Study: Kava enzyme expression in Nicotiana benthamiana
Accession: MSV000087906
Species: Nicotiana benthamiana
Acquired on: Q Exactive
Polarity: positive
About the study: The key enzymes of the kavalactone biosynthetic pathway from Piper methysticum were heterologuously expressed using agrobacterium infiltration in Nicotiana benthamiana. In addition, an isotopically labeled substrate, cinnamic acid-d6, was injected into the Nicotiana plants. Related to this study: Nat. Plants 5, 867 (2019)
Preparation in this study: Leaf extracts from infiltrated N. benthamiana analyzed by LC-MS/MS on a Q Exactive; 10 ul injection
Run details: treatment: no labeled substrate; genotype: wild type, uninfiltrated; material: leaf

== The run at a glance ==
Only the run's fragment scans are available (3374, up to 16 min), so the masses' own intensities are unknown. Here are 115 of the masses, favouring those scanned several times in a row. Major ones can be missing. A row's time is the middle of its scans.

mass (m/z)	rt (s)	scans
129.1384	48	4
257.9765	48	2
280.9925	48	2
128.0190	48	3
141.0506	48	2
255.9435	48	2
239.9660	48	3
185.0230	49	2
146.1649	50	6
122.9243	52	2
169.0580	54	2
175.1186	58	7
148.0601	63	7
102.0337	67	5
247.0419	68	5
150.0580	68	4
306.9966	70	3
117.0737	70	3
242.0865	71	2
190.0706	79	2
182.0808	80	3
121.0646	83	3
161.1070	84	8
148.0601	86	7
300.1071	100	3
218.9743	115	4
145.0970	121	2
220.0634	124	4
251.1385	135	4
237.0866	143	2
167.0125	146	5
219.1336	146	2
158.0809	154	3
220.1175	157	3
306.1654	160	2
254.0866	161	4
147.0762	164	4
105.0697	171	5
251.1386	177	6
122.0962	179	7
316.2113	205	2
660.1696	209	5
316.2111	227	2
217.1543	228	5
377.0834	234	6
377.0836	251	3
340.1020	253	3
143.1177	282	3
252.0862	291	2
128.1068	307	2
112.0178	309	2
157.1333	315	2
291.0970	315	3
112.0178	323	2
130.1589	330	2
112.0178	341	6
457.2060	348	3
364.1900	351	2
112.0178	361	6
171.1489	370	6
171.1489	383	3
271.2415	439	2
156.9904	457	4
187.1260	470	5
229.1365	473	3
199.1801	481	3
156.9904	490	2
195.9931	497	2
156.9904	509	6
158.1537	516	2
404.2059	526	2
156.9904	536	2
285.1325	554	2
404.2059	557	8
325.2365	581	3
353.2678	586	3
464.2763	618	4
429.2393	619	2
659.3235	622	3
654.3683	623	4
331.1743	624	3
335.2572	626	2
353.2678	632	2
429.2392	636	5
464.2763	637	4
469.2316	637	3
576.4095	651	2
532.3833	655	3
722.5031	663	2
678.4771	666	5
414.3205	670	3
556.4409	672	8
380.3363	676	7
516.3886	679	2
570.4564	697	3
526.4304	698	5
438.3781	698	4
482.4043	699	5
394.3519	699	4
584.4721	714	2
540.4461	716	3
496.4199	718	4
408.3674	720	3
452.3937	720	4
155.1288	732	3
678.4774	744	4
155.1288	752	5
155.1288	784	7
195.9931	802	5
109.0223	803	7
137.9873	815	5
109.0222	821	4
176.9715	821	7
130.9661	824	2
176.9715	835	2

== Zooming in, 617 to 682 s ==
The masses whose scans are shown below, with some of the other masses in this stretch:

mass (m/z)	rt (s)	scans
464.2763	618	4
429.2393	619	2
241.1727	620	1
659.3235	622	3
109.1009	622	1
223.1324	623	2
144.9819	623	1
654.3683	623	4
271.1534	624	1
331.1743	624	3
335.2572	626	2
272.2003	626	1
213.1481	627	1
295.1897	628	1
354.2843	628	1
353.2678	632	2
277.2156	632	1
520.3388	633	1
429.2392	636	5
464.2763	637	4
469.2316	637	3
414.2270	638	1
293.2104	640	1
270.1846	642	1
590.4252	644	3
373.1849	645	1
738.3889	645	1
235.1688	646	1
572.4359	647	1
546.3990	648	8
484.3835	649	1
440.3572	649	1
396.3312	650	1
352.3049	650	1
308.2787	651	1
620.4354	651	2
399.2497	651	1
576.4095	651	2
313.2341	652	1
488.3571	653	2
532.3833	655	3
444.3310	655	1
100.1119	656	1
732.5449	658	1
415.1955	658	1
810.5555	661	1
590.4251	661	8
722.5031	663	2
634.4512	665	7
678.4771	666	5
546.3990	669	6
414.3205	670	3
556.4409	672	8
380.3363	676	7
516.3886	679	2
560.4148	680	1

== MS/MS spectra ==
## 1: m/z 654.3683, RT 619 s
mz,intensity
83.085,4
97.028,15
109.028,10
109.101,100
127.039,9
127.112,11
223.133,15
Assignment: [M+NH4]+ of C30H52O14; a weak lead is CCC(C)CCCC(=O)OC1C(OC2(CO)OC(COC(C)=O)C(O)C2O)OC(CO)C(O)C1OC(=O)CCCC(C)CC or something close to it.
Possible structures for C30H52O14 [M+NH4]+ (probability):
0.13 CCC(C)CCCC(=O)OC1C(OC2(CO)OC(COC(C)=O)C(O)C2O)OC(CO)C(O)C1OC(=O)CCCC(C)CC
0.87 not listed
Peak formulas, by exact mass:
223.133 C13H19O3+
127.112 C8H15O+
127.039 C6H7O3+
109.101 C8H13+
109.028 C6H5O2+
97.028 C5H5O2+
83.085 C6H11+

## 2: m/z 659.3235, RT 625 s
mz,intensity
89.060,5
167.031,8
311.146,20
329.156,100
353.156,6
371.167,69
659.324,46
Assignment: Elutes with scan 1, and together they fit one molecule, C30H52O14, as [M+NH4]+ there and [M+Na]+ here. So this ion is probably C30H52NaO14+.
Peak formulas, by exact mass:
659.324 C30H52NaO14+ precursor
371.167 C16H28NaO8+
353.156 C16H26NaO7+
329.156 C14H26NaO7+
311.146 C14H24NaO6+
167.031 C6H8NaO4+
89.060 C4H9O2+

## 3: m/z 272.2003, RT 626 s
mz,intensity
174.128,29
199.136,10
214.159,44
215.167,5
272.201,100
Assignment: Best ion formula, uncertain: C18H26NO+.
Peak formulas, by exact mass:
272.201 C18H26NO+ precursor
215.167 C15H21N+•
214.159 C15H20N+ (loss of C3H6O)
199.136 C14H17N+•
174.128 C12H16N+ (loss of C6H10O)

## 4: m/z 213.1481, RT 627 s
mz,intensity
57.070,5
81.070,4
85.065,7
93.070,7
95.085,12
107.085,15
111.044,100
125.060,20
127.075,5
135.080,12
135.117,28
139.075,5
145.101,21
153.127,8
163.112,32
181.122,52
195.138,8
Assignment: The ion is C12H21O3+.
Peak formulas, by exact mass:
195.138 C12H19O2+ (loss of H2O)
181.122 C11H17O2+ (loss of CH4O)
163.112 C11H15O+
153.127 C10H17O+ (loss of C2H4O2)
145.101 C11H13+
139.075 C8H11O2+ (loss of C4H10O)
135.117 C10H15+ (loss of C2H6O3)
135.080 C9H11O+
127.075 C7H11O2+ (loss of C5H10O)
125.060 C7H9O2+ (loss of C5H12O)
111.044 C6H7O2+
107.085 C8H11+
95.085 C7H11+
93.070 C7H9+
85.065 C5H9O+
81.070 C6H9+
57.070 C4H9+

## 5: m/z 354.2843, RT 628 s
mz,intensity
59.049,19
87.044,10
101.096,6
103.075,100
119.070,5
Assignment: Ion C17H40NO6+, likely [M+NH4]+ of C17H36O6; structure open.
Possible structures for C17H36O6 [M+NH4]+ (probability):
0.42 CCCCOCCOCCOCOCCOCCOCCCC
0.58 not listed
Peak formulas, by exact mass:
119.070 C5H11O3+
103.075 C5H11O2+
101.096 C6H13O+
87.044 C4H7O2+
59.049 C3H7O+

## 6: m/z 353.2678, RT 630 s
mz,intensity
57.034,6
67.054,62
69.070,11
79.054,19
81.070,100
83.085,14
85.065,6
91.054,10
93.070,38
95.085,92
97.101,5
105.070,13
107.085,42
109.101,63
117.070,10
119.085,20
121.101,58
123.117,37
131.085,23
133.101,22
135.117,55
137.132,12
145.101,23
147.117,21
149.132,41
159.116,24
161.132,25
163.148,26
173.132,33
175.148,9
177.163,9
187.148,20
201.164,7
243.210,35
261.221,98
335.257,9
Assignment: Lipid MG 18:3 (C21H36O4, [M+H]+); chains and positions are not fixed.
Peak formulas, by exact mass:
335.257 C21H35O3+ (loss of H2O)
261.221 C18H29O+ (loss of C3H8O3)
243.210 C18H27+
187.148 C14H19+
177.163 C13H21+
175.148 C13H19+
173.132 C13H17+
163.148 C12H19+
161.132 C12H17+
159.116 C12H15+
149.132 C11H17+
147.117 C11H15+
145.101 C11H13+
137.132 C10H17+
135.117 C10H15+
133.101 C10H13+
131.085 C10H11+
123.117 C9H15+
121.101 C9H13+
119.085 C9H11+
117.070 C9H9+
109.101 C8H13+
107.085 C8H11+
105.070 C8H9+
97.101 C7H13+
95.085 C7H11+
93.070 C7H9+
91.054 C7H7+
85.065 C5H9O+
83.085 C6H11+
81.070 C6H9+
79.054 C6H7+
69.070 C5H9+
67.054 C5H7+
57.034 C3H5O+

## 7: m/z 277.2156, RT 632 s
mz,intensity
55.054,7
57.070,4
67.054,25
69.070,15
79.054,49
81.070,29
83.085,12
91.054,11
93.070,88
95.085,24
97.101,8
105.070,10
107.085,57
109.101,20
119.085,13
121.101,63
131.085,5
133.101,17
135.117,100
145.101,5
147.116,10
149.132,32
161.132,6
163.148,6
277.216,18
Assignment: The ion is C18H29O2+.
Peak formulas, by exact mass:
277.216 C18H29O2+ precursor
163.148 C12H19+
161.132 C12H17+
149.132 C11H17+
147.116 C11H15+
145.101 C11H13+
135.117 C10H15+
133.101 C10H13+
131.085 C10H11+
121.101 C9H13+
119.085 C9H11+
109.101 C8H13+
107.085 C8H11+
105.070 C8H9+
97.101 C7H13+
95.085 C7H11+
93.070 C7H9+
91.054 C7H7+
83.085 C6H11+
81.070 C6H9+
79.054 C6H7+
69.070 C5H9+
67.054 C5H7+
57.070 C4H9+
55.054 C4H7+

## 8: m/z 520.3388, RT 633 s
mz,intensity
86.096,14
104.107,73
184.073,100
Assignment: Lipid: LPC 18:2 (C26H50NO7P, [M+H]+). The chain is known only by its carbons and double bonds.
Peak formulas, by exact mass:
184.073 C5H15NO4P+
104.107 C5H14NO+
86.096 C5H12N+

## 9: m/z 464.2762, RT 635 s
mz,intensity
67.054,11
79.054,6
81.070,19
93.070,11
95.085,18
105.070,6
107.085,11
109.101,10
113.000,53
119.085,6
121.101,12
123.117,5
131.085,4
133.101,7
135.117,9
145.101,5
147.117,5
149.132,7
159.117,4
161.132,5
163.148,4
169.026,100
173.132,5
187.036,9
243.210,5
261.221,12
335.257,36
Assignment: Ion C22H43NO7P+, likely [M+NH4]+ of C22H39O7P; structure open.
Possible structures for C22H39O7P [M+NH4]+ (probability):
0.16 CCC=CCC=CCC=CCCCCCCCC(=O)OCC(O)COP(=O)(O)OC (in silico)
0.03 CCC=CCC=CCC=CCCCCCCCC(=O)OC(CO)COP(=O)(O)OC (in silico)
0.81 not listed
Peak formulas, by exact mass:
335.257 C21H35O3+
261.221 C18H29O+
243.210 C18H27+
187.036 C4H12O6P+
173.132 C13H17+
169.026 C4H10O5P+
163.148 C12H19+
161.132 C12H17+
159.117 C12H15+
149.132 C11H17+
147.117 C11H15+
145.101 C11H13+
135.117 C10H15+
133.101 C10H13+
131.085 C10H11+
123.117 C9H15+
121.101 C9H13+
119.085 C9H11+
113.000 CH6O4P+
109.101 C8H13+
107.085 C8H11+
105.070 C8H9+
95.085 C7H11+
93.070 C7H9+
81.070 C6H9+
79.054 C6H7+
67.054 C5H7+

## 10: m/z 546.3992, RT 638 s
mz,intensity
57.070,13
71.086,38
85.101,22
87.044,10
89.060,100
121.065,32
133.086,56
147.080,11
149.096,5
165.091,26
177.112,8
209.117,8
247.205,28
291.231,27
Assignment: Ion C29H56NO8+, likely [M+NH4]+ of C29H52O8; structure open.
Possible structures for C29H52O8 [M+NH4]+ (probability):
0.49 CCCCCCCCCc1ccc(OCCOCCOCCOCCOCCOCCOCCO)cc1
0.06 CCCCCCC(C)(C)c1ccc(OCCOCCOCCOCCOCCOCCOCCO)cc1
0.05 CCC(C)CCC(CC)c1ccc(OCCOCCOCCOCCOCCOCCOCCO)cc1
0.03 CC(C)CCCCCCc1ccc(OCCOCCOCCOCCOCCOCCOCCO)cc1
0.37 not listed
Peak formulas, by exact mass:
291.231 C19H31O2+
247.205 C17H27O+
209.117 C12H17O3+
165.091 C10H13O2+
149.096 C10H13O+
147.080 C10H11O+
121.065 C8H9O+
87.044 C4H7O2+
85.101 C6H13+
71.086 C5H11+
57.070 C4H9+

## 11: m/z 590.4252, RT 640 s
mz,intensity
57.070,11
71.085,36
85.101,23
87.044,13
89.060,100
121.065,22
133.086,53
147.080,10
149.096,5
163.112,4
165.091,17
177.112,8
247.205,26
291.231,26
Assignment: Ion C31H60NO9+, likely [M+NH4]+ of C31H56O9; structure open.
Possible structures for C31H56O9 [M+NH4]+ (probability):
0.42 CCCCCCCCCc1ccc(OCCOCCOCCOCCOCCOCCOCCOCCO)cc1
0.07 CCCCCCC(C)(C)c1ccc(OCCOCCOCCOCCOCCOCCOCCOCCO)cc1
0.03 CCC(C)CCC(CC)c1ccc(OCCOCCOCCOCCOCCOCCOCCOCCO)cc1
0.48 not listed
Peak formulas, by exact mass:
291.231 C19H31O2+
247.205 C17H27O+
165.091 C10H13O2+
163.112 C11H15O+
149.096 C10H13O+
147.080 C10H11O+
121.065 C8H9O+
87.044 C4H7O2+
85.101 C6H13+
71.085 C5H11+
57.070 C4H9+

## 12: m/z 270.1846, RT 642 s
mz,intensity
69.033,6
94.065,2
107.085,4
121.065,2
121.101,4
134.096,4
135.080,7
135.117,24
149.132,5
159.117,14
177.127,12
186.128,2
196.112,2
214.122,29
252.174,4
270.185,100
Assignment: The ion is C18H24NO+.
Peak formulas, by exact mass:
270.185 C18H24NO+ precursor
252.174 C18H22N+ (loss of H2O)
214.122 C14H16NO+ (loss of C4H8)
196.112 C14H14N+ (loss of C4H10O)
186.128 C13H16N+ (loss of C5H8O)
177.127 C12H17O+ (loss of C6H7N)
159.117 C12H15+
149.132 C11H17+
135.117 C10H15+
135.080 C9H11O+
134.096 C9H12N+
121.101 C9H13+
121.065 C8H9O+
107.085 C8H11+
94.065 C6H8N+
69.033 C4H5O+

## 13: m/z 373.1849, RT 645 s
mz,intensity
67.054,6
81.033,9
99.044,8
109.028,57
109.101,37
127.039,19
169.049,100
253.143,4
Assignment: The ion is C18H29O8+.
Peak formulas, by exact mass:
253.143 C14H21O4+
169.049 C8H9O4+
127.039 C6H7O3+
109.101 C8H13+
109.028 C6H5O2+
99.044 C5H7O2+
81.033 C5H5O+
67.054 C5H7+

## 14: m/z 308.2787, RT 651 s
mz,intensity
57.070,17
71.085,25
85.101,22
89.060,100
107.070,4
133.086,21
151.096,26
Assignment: Ion C16H38NO4+, likely [M+NH4]+ of C16H34O4; structure open.
Possible structures for C16H34O4 [M+NH4]+ (probability):
0.49 2-[2-(2-decoxyethoxy)ethoxy]ethanol, CCCCCCCCCCOCCOCCOCCO
0.14 2-[2-[2-(8-methylnonoxy)ethoxy]ethoxy]ethanol, CC(C)CCCCCCCOCCOCCOCCO
0.06 2-[2-[2-(3-methylnonoxy)ethoxy]ethoxy]ethanol, CCCCCCC(C)CCOCCOCCOCCO
0.04 2-[2-[2-(7-methylnonoxy)ethoxy]ethoxy]ethanol, CCC(C)CCCCCCOCCOCCOCCO
0.27 not listed
Peak formulas, by exact mass:
151.096 C6H15O4+
107.070 C4H11O3+
85.101 C6H13+
71.085 C5H11+
57.070 C4H9+

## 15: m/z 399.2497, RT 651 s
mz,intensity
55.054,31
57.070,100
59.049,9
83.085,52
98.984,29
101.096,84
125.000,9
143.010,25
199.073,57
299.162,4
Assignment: Neutral formula C18H39O7P ([M+H]+); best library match Tri(butoxyethyl)phosphate, SMILES CCCCOCCOP(=O)(OCCOCCCC)OCCOCCCC.
Peak formulas, by exact mass:
299.162 C12H28O6P+
199.073 C6H16O5P+
143.010 C2H8O5P+
125.000 C2H6O4P+
101.096 C6H13O+
98.984 H4O4P+
83.085 C6H11+
59.049 C3H7O+
57.070 C4H9+
55.054 C4H7+

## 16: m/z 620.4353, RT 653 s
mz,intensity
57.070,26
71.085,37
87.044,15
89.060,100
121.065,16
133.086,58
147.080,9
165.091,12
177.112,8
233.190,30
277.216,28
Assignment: Level 3: related to the [M+NH4]+ ion of Nonoxynol-9, CCCCCCCCCc1ccc(OCCOCCOCCOCCOCCOCCOCCOCCOCCO)cc1, with -CH2 (-14.0157 Da). (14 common, 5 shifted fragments) That gives C32H58O10 ([M+NH4]+). Suggests one CH2 fewer (demethylated form or lower homolog). The formula is firmer than the structure.
Peak formulas, by exact mass:
277.216 C18H29O2+
233.190 C16H25O+
177.112 C8H17O4+
165.091 C10H13O2+
147.080 C10H11O+
133.086 C6H13O3+
121.065 C8H9O+
89.060 C4H9O2+
87.044 C4H7O2+
71.085 C5H11+
57.070 C4H9+

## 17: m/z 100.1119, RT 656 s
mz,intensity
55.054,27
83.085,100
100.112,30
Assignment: The ion is C6H14N+.
Peak formulas, by exact mass:
100.112 C6H14N+ precursor
83.085 C6H11+ (loss of NH3)
55.054 C4H7+ (loss of C2H7N)

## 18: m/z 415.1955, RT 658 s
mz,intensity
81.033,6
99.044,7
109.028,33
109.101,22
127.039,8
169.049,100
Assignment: The ion is C20H31O9+.
Peak formulas, by exact mass:
169.049 C8H9O4+
127.039 C6H7O3+
109.101 C8H13+
109.028 C6H5O2+
99.044 C5H7O2+
81.033 C5H5O+

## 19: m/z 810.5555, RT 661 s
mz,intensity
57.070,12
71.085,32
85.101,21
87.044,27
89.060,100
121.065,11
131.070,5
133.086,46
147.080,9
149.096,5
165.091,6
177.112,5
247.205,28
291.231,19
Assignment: Ion C41H80NO14+, likely [M+NH4]+ of C41H76O14; structure open. Likely class: Phenol ethers.
Possible structures for C41H76O14 [M+NH4]+ (probability):
0.46 CCCCCCCCCc1ccc(OCCOCCOCCOCCOCCOCCOCCOCCOCCOCCOCCOCCOCCO)cc1
0.07 CCCCCCC(C)(C)c1ccc(OCCOCCOCCOCCOCCOCCOCCOCCOCCOCCOCCOCCOCCO)cc1
0.05 CCC(C)CCC(CC)c1ccc(OCCOCCOCCOCCOCCOCCOCCOCCOCCOCCOCCOCCOCCO)cc1
0.04 CCCCCC(C)(CC)c1ccc(OCCOCCOCCOCCOCCOCCOCCOCCOCCOCCOCCOCCOCCO)cc1
0.38 not listed
Peak formulas, by exact mass:
291.231 C19H31O2+
247.205 C17H27O+
177.112 C8H17O4+
165.091 C10H13O2+
149.096 C10H13O+
147.080 C10H11O+
133.086 C6H13O3+
131.070 C6H11O3+
121.065 C8H9O+
89.060 C4H9O2+
87.044 C4H7O2+
85.101 C6H13+
71.085 C5H11+
57.070 C4H9+

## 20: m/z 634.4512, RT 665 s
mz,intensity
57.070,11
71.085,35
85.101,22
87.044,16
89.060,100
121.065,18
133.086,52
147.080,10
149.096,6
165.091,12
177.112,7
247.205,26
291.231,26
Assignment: C33H60O10, seen as [M+NH4]+. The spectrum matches Nonoxynol-9, CCCCCCCCCc1ccc(OCCOCCOCCOCCOCCOCCOCCOCCOCCO)cc1 (MSI level 2).
Peak formulas, by exact mass:
291.231 C19H31O2+ from *CCOCCOc1ccc(CCCCCCCCC)cc1
247.205 C17H27O+ from *CCOc1ccc(CCCCCCCCC)cc1
177.112 C8H17O4+ from *CCOCCOCCOCCO
165.091 C10H13O2+
149.096 C10H13O+
147.080 C10H11O+
133.086 C6H13O3+ from *CCOCCOCCO
121.065 C8H9O+
89.060 C4H9O2+ from *CCOCCO
87.044 C4H7O2+
85.101 C6H13+ from *CCCCCC
71.085 C5H11+ from *CCCCC
57.070 C4H9+ from *CCCC

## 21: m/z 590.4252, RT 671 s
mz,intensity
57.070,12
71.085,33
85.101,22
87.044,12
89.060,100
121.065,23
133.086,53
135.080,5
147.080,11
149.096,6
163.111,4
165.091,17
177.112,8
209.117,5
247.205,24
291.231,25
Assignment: Ion C31H60NO9+, likely [M+NH4]+ of C31H56O9; structure open. Likely class: Phenol ethers.
Possible structures for C31H56O9 [M+NH4]+ (probability):
0.42 CCCCCCCCCc1ccc(OCCOCCOCCOCCOCCOCCOCCOCCO)cc1
0.07 CCCCCCC(C)(C)c1ccc(OCCOCCOCCOCCOCCOCCOCCOCCO)cc1
0.03 CCC(C)CCC(CC)c1ccc(OCCOCCOCCOCCOCCOCCOCCOCCO)cc1
0.48 not listed
Peak formulas, by exact mass:
291.231 C19H31O2+
247.205 C17H27O+
209.117 C12H17O3+
165.091 C10H13O2+
163.111 C11H15O+
149.096 C10H13O+
147.080 C10H11O+
135.080 C9H11O+
121.065 C8H9O+
87.044 C4H7O2+
85.101 C6H13+
71.085 C5H11+
57.070 C4H9+

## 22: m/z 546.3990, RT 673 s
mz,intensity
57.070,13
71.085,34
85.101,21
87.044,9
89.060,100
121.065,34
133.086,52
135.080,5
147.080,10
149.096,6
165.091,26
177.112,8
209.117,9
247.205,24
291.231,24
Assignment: Ion C29H56NO8+, likely [M+NH4]+ of C29H52O8; structure open. Likely class: Phenol ethers.
Possible structures for C29H52O8 [M+NH4]+ (probability):
0.49 CCCCCCCCCc1ccc(OCCOCCOCCOCCOCCOCCOCCO)cc1
0.06 CCCCCCC(C)(C)c1ccc(OCCOCCOCCOCCOCCOCCOCCO)cc1
0.05 CCC(C)CCC(CC)c1ccc(OCCOCCOCCOCCOCCOCCOCCO)cc1
0.03 CC(C)CCCCCCc1ccc(OCCOCCOCCOCCOCCOCCOCCO)cc1
0.37 not listed
Peak formulas, by exact mass:
291.231 C19H31O2+
247.205 C17H27O+
209.117 C12H17O3+
165.091 C10H13O2+
149.096 C10H13O+
147.080 C10H11O+
135.080 C9H11O+
121.065 C8H9O+
87.044 C4H7O2+
85.101 C6H13+
71.085 C5H11+
57.070 C4H9+

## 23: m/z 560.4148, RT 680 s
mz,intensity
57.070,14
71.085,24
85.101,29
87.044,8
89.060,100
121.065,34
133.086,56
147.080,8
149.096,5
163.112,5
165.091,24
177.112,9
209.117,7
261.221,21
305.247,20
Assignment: Ion C30H58NO8+, likely [M+NH4]+ of C30H54O8; structure open.
Possible structures for C30H54O8 [M+NH4]+ (probability):
0.14 CCCCCCCCCCc1ccc(OCCOCCOCCOCCOCCOCCOCCO)cc1 (in silico)
0.04 CCCCCCCC(C)(C)c1ccc(OCCOCCOCCOCCOCCOCCOCCO)cc1 (in silico)
0.82 not listed
Peak formulas, by exact mass:
305.247 C20H33O2+
261.221 C18H29O+
209.117 C12H17O3+
165.091 C10H13O2+
163.112 C11H15O+
149.096 C10H13O+
147.080 C10H11O+
121.065 C8H9O+
87.044 C4H7O2+
85.101 C6H13+
71.085 C5H11+
57.070 C4H9+

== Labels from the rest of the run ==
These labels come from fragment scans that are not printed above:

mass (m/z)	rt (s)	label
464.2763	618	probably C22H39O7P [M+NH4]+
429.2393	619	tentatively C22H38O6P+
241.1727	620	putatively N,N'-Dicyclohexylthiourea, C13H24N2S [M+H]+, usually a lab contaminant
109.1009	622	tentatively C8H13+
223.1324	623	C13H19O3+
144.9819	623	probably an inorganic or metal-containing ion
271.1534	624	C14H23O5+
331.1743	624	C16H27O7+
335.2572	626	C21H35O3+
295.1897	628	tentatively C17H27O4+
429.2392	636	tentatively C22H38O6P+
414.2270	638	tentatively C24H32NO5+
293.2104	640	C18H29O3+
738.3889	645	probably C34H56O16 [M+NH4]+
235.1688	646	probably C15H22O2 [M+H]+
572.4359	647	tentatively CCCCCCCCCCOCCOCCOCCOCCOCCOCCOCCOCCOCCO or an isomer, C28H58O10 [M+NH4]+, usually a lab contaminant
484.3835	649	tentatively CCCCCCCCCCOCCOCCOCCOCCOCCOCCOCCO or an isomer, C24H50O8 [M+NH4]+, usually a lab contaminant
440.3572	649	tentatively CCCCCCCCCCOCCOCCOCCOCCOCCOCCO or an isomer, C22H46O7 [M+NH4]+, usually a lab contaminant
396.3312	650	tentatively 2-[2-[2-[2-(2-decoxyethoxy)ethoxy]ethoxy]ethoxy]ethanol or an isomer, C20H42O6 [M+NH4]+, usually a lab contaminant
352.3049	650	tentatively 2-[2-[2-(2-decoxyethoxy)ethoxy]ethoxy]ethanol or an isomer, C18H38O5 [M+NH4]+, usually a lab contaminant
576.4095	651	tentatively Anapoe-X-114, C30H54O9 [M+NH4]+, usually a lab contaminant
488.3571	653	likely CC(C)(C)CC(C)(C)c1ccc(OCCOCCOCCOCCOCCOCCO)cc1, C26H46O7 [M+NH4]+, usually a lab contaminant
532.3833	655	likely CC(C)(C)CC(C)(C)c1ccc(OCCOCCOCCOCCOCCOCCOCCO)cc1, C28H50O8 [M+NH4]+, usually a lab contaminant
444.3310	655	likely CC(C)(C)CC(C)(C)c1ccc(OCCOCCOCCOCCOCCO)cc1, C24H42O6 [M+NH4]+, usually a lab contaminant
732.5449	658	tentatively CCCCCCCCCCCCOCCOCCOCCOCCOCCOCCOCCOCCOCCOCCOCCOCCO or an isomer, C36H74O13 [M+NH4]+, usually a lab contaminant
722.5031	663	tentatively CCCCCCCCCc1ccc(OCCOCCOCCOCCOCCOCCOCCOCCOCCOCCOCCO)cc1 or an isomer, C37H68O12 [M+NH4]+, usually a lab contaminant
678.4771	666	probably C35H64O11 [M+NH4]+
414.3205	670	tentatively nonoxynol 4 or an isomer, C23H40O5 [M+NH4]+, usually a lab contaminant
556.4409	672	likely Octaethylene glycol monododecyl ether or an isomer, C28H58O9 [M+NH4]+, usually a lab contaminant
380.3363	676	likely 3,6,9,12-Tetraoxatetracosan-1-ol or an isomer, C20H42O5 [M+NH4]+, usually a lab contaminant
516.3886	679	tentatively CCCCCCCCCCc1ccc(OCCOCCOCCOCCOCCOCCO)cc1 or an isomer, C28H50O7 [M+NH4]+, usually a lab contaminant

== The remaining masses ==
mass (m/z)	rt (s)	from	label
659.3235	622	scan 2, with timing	probably [M+Na]+ of the molecule that gives 654.3683 (C30H52O14)
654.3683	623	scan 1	tentatively CCC(C)CCCC(=O)OC1C(OC2(CO)OC(COC(C)=O)C(O)C2O)OC(CO)C(O)C1OC(=O)CCCC(C)CC or an isomer, C30H52O14 [M+NH4]+
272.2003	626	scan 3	tentatively C18H26NO+
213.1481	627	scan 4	C12H21O3+
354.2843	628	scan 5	probably C17H36O6 [M+NH4]+
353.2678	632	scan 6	MG 18:3, C21H36O4 [M+H]+
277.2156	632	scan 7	C18H29O2+
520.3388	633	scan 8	LPC 18:2, C26H50NO7P [M+H]+
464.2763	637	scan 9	probably C22H39O7P [M+NH4]+
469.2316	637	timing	probably [M+Na]+ of the molecule that gives 464.2763 (C22H39O7P)
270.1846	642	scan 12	C18H24NO+
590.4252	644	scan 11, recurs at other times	probably C31H56O9 [M+NH4]+ (perhaps background, or a peak's tail)
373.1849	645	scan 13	C18H29O8+
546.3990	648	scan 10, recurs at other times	probably C29H52O8 [M+NH4]+ (perhaps background, or a peak's tail)
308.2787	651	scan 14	probably C16H34O4 [M+NH4]+, in a PEG-type series, so probably a contaminant
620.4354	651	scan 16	probably C32H58O10 [M+NH4]+, in a PEG-type series, so probably a contaminant
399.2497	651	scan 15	putatively Tri(butoxyethyl)phosphate, C18H39O7P [M+H]+, usually a lab contaminant
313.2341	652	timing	probably [M+Na]+ of the molecule that gives 308.2787 (C16H34O4), in a PEG-type series, so probably a contaminant
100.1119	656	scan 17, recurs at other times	C6H14N+ (perhaps background, or a peak's tail)
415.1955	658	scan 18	C20H31O9+
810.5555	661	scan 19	probably C41H76O14 [M+NH4]+
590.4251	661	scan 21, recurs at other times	probably C31H56O9 [M+NH4]+ (perhaps background, or a peak's tail)
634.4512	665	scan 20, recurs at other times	putatively Nonoxynol-9, C33H60O10 [M+NH4]+, usually a lab contaminant (perhaps background, or a peak's tail)
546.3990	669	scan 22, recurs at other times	probably C29H52O8 [M+NH4]+ (perhaps background, or a peak's tail)
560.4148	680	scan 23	probably C30H54O8 [M+NH4]+

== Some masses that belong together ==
- At 623 s, 2 masses probably come from one molecule, tentatively CCC(C)CCCC(=O)OC1C(OC2(CO)OC(COC(C)=O)C(O)C2O)OC(CO)C(O)C1OC(=O)CCCC(C)CC or an isomer (C30H52O14): 654.3683 [M+NH4]+ and 659.3235 [M+Na]+.
- At 637 s, 2 masses probably come from one molecule, C22H39O7P: 464.2763 [M+NH4]+ and 469.2316 [M+Na]+.
- At 651 s, 2 masses probably come from one molecule, C16H34O4, in a PEG-type series, so probably a contaminant: 308.2787 [M+NH4]+ and 313.2341 [M+Na]+.